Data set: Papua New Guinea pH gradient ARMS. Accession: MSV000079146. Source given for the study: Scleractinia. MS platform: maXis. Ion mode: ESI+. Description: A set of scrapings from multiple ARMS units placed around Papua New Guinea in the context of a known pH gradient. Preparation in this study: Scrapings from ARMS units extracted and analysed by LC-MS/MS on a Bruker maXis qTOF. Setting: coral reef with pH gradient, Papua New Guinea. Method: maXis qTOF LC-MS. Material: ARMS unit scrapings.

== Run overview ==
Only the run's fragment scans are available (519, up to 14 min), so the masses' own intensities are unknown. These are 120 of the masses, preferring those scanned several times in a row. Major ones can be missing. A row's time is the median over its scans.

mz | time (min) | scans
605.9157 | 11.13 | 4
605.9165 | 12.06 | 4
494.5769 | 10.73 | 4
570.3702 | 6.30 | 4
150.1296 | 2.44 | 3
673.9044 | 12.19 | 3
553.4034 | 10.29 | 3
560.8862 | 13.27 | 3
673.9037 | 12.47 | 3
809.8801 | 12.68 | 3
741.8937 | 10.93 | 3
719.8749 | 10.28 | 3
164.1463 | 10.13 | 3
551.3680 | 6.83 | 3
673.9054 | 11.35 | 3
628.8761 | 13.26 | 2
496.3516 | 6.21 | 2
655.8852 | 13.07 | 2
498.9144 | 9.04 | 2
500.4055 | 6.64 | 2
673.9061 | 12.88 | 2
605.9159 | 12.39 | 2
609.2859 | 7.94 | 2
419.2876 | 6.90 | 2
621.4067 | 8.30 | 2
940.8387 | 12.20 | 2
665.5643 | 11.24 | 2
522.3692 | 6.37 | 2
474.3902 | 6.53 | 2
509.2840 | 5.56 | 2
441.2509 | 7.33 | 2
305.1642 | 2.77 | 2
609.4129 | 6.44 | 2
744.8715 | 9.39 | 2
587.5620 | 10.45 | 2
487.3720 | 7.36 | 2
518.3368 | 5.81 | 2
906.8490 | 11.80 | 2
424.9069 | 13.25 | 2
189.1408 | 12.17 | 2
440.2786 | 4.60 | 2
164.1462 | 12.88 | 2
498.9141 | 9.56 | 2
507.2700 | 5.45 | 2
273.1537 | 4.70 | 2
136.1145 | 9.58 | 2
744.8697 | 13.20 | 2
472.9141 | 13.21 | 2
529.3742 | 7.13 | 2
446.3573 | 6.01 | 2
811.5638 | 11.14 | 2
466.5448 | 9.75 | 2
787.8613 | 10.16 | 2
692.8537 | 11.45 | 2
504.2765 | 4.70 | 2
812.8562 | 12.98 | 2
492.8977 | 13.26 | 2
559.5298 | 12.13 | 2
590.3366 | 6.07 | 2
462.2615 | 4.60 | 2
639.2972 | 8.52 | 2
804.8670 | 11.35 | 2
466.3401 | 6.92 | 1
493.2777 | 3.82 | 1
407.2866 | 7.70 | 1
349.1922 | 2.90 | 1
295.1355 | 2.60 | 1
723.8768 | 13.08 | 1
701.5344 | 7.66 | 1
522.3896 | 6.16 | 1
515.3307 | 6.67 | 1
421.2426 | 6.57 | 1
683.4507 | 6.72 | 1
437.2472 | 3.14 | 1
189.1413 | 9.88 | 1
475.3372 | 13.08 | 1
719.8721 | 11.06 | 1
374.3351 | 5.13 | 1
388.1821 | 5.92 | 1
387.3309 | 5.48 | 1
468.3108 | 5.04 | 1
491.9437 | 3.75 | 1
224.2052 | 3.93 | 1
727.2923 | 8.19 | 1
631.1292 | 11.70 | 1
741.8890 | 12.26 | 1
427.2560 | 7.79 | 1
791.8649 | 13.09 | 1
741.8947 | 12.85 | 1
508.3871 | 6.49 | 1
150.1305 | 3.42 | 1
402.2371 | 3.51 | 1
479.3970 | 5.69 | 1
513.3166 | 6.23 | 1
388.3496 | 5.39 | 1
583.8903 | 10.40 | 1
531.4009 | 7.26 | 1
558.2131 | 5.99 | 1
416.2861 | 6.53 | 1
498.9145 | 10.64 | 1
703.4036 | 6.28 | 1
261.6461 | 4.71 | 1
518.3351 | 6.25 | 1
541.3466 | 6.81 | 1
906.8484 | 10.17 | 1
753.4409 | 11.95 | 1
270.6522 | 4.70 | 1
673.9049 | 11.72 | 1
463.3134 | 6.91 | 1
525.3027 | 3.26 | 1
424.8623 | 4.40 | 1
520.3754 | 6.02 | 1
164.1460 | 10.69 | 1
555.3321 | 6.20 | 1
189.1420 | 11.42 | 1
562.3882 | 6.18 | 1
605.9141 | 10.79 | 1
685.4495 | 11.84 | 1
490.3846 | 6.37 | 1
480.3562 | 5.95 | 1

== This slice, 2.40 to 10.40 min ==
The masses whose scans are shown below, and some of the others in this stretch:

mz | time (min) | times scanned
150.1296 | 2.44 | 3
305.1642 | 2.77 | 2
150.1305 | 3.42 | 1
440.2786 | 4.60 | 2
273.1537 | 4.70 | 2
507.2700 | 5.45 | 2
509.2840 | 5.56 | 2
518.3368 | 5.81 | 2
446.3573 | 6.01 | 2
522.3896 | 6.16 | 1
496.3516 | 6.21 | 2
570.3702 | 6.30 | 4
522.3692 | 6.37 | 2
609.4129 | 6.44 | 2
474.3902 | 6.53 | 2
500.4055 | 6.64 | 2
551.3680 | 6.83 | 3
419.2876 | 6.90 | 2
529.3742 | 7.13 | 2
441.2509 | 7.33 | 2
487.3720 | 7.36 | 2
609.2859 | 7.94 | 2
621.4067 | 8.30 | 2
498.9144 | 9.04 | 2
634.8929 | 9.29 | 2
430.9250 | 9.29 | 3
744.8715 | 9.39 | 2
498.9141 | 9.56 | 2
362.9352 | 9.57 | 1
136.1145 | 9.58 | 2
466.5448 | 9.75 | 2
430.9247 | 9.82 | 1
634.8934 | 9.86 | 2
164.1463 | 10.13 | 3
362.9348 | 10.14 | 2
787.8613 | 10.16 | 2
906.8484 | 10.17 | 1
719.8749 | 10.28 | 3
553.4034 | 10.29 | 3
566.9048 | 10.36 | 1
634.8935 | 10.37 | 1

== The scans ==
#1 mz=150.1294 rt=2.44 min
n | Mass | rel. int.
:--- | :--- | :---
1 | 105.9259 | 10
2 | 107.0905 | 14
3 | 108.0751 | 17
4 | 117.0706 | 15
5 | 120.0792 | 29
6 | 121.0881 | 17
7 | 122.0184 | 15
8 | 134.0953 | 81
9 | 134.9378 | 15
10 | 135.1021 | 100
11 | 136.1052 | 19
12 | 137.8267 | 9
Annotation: Ion formula probably C10H16N+. A better scan would help confirm this. Estimated probability 0.67.
Peaks:
  120.0792 C8H10N+ loss of C2H6
  134.0953 C9H12N+ loss of CH4

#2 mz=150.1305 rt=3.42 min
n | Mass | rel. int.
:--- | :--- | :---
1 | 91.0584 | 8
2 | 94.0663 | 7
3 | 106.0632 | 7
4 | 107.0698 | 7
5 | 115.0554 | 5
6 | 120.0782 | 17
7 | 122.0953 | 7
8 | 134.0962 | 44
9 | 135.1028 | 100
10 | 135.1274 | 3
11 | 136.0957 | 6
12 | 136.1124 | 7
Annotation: Ion formula probably C10H16N+. Estimated probability 0.90.
Peaks:
  94.0663 C6H8N+ loss of C4H8
  106.0632 C7H8N+ loss of C3H8
  122.0953 C8H12N+ loss of C2H4
  134.0962 C9H12N+ loss of CH4
  136.1124 C9H14N+ loss of CH2

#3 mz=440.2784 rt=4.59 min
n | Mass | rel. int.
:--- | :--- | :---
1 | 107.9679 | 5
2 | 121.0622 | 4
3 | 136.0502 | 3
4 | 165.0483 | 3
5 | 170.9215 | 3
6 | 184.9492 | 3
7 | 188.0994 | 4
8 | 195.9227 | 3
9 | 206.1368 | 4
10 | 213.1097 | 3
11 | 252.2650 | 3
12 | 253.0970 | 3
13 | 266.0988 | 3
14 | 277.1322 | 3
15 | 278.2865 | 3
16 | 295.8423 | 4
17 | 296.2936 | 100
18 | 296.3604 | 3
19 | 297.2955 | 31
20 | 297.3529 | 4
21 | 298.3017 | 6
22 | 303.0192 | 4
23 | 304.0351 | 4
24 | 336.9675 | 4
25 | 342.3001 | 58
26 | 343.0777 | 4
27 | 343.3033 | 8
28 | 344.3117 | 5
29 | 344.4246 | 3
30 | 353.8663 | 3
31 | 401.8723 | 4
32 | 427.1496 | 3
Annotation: Ion formula probably C20H43NO7P+. Estimated probability 0.63.
Peaks:
  206.1368 C9H20NO4+
  296.2936 C19H38NO+
  342.3001 C20H40NO3+ loss of H3PO4
  344.3117 C20H42NO3+ loss of HO4P

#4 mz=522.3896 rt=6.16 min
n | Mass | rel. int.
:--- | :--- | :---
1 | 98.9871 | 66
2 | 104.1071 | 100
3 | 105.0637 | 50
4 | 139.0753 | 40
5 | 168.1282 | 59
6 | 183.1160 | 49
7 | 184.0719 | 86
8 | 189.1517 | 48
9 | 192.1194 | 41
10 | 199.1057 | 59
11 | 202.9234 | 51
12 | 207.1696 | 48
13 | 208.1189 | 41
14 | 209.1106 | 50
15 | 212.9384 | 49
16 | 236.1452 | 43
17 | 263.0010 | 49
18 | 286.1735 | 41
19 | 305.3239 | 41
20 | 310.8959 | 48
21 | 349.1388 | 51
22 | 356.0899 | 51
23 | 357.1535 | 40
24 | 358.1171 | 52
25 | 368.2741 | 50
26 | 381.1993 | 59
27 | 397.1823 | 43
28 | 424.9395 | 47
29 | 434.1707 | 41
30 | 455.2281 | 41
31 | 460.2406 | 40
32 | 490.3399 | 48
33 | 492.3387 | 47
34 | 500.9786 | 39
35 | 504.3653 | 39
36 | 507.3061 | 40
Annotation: Ion formula probably C27H57NO6P+.

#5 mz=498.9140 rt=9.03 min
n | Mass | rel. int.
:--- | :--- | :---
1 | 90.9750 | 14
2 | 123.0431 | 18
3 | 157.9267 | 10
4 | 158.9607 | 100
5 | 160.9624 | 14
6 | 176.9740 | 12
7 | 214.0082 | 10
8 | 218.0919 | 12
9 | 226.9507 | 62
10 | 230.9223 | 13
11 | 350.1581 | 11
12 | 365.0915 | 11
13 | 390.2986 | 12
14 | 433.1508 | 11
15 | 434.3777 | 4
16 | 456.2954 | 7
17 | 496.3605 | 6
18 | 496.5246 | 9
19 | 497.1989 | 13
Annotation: Reads as inorganic or metal-containing ion. A better scan would help confirm this. Estimated probability 0.75.

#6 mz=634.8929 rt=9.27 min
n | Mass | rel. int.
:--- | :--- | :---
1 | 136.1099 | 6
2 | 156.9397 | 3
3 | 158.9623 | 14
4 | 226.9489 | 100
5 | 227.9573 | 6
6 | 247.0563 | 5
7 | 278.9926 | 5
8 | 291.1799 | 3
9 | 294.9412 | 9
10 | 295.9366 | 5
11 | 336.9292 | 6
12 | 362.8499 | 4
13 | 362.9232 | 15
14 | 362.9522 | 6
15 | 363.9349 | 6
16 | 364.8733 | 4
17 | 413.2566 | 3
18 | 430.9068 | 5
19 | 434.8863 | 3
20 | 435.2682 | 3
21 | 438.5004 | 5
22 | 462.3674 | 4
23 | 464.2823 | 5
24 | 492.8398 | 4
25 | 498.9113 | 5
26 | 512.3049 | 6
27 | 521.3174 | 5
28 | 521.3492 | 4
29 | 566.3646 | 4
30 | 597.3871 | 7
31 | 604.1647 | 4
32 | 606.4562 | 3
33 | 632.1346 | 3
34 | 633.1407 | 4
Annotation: Reads as inorganic or metal-containing ion. A better scan would help confirm this. Estimated probability 0.73.

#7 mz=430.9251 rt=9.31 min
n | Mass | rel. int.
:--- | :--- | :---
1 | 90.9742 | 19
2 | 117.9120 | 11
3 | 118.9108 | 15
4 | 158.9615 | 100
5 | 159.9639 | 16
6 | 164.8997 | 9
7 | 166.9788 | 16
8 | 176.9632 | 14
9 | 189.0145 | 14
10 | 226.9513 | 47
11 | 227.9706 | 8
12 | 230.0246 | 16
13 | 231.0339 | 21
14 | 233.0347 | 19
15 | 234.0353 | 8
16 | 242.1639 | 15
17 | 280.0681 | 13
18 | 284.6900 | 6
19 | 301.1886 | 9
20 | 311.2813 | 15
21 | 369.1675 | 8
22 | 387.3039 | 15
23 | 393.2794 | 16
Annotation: Reads as inorganic or metal-containing ion. A better scan would help confirm this. Estimated probability 0.78.

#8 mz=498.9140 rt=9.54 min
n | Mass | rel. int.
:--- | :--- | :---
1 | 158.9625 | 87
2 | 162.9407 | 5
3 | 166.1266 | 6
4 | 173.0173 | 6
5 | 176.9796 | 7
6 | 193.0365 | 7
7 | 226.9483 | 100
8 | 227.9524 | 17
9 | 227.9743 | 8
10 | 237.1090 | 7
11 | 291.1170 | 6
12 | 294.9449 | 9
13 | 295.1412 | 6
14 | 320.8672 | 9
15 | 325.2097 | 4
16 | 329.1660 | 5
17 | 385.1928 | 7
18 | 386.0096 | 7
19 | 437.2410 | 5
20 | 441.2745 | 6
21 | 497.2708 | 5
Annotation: Reads as inorganic or metal-containing ion. Estimated probability 0.80.

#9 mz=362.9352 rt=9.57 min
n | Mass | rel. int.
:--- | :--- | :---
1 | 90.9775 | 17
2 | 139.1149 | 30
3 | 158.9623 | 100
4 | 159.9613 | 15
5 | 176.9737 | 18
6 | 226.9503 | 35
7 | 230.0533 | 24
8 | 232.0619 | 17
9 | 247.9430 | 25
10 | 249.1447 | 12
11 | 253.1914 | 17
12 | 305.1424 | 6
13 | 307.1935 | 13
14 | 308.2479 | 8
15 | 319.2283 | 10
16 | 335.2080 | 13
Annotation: Reads as inorganic or metal-containing ion. A better scan would help confirm this. Estimated probability 0.66.

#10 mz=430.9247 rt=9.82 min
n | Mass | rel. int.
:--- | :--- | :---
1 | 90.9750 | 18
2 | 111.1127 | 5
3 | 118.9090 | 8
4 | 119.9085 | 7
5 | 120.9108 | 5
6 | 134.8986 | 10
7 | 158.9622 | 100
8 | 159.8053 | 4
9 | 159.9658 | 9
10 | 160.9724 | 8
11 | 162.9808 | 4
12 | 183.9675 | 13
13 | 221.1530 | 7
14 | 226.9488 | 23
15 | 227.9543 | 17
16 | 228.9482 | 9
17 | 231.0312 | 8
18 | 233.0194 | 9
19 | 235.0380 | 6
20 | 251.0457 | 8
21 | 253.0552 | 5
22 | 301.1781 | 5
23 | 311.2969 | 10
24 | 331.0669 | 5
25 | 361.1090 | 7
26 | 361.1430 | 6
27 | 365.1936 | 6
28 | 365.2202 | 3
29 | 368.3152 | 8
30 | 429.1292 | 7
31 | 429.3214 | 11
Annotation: Reads as inorganic or metal-containing ion. A better scan would help confirm this. Estimated probability 0.74.

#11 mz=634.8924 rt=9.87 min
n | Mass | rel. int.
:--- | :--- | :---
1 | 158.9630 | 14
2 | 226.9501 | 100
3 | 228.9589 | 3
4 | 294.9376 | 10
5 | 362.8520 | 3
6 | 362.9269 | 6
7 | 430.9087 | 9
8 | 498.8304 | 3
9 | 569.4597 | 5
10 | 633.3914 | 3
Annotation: Reads as inorganic or metal-containing ion. Estimated probability 0.80.

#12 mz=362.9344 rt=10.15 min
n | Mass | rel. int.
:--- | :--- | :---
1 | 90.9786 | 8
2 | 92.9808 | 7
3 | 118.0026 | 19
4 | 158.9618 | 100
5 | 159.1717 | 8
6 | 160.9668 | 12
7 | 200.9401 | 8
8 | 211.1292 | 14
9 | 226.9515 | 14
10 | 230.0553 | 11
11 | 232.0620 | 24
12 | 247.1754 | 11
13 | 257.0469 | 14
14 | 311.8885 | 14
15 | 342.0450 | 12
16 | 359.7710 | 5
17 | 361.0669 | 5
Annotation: Reads as inorganic or metal-containing ion. A better scan would help confirm this. Estimated probability 0.69.

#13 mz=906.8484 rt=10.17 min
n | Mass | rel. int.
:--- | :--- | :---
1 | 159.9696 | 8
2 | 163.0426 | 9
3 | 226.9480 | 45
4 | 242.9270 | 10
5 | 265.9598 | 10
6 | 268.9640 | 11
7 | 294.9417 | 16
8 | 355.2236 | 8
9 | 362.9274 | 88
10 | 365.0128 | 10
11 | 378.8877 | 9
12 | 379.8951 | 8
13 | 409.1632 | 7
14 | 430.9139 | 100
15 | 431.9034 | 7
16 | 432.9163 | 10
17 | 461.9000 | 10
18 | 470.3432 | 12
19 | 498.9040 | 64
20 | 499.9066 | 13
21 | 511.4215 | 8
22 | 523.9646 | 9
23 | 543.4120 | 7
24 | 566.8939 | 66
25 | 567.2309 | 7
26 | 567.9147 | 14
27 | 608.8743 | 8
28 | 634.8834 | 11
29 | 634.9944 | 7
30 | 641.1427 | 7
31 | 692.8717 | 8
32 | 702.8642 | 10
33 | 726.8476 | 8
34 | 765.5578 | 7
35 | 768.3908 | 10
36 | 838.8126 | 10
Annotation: Ion formula probably C57H112NO6+. Much of the strong signal is not assigned to this ion.

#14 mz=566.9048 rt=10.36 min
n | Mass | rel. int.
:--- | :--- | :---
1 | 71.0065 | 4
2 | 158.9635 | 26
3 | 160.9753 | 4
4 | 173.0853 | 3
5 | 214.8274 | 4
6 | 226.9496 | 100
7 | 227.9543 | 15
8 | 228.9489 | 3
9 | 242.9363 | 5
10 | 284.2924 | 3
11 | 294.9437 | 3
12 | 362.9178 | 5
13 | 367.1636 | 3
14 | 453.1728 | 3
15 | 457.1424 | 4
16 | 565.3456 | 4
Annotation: Reads as inorganic or metal-containing ion. A better scan would help confirm this. Estimated probability 0.71.

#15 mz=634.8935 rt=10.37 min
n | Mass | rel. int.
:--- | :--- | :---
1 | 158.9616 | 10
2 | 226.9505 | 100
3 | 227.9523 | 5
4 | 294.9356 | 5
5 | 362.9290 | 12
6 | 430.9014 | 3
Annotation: Reads as inorganic or metal-containing ion. Estimated probability 0.80.

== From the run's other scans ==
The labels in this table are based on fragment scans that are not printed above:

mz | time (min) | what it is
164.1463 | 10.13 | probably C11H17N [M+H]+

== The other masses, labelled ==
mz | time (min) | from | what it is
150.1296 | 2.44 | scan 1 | tentatively C10H16N+
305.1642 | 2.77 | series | probably a PEG-type polymer or detergent, in a series with steps of C2H4O
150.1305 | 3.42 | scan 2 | tentatively C10H16N+
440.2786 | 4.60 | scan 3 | tentatively C20H43NO7P+
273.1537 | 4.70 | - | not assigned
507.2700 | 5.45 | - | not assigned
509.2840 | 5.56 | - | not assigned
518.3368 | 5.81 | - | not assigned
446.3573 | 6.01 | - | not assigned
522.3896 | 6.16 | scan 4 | tentatively C27H57NO6P+
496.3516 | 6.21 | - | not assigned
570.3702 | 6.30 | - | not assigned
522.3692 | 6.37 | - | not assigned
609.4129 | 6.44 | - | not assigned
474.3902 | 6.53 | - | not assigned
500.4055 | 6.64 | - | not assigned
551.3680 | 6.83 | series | probably a PEG-type polymer or detergent, in a series with steps of C2H4O
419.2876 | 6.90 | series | probably a PEG-type polymer or detergent, in a series with steps of C2H4O
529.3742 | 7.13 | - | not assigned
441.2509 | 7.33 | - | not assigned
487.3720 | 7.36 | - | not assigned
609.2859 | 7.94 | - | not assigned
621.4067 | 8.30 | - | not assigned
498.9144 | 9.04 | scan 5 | probably an inorganic or metal-containing ion
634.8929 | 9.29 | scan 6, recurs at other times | probably an inorganic or metal-containing ion (perhaps background, or a peak's tail)
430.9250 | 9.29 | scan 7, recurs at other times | probably an inorganic or metal-containing ion (perhaps background, or a peak's tail)
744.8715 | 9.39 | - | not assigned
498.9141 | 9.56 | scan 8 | probably an inorganic or metal-containing ion
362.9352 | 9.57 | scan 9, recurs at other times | probably an inorganic or metal-containing ion (perhaps background, or a peak's tail)
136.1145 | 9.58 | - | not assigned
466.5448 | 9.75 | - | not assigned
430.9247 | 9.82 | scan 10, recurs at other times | probably an inorganic or metal-containing ion (perhaps background, or a peak's tail)
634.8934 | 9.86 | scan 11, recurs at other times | probably an inorganic or metal-containing ion (perhaps background, or a peak's tail)
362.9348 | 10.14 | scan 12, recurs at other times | probably an inorganic or metal-containing ion (perhaps background, or a peak's tail)
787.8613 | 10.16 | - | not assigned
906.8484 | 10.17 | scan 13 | tentatively C57H112NO6+ (the spectrum may be mixed)
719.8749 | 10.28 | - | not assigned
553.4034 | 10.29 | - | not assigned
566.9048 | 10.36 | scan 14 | probably an inorganic or metal-containing ion
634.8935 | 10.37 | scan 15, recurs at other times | probably an inorganic or metal-containing ion (perhaps background, or a peak's tail)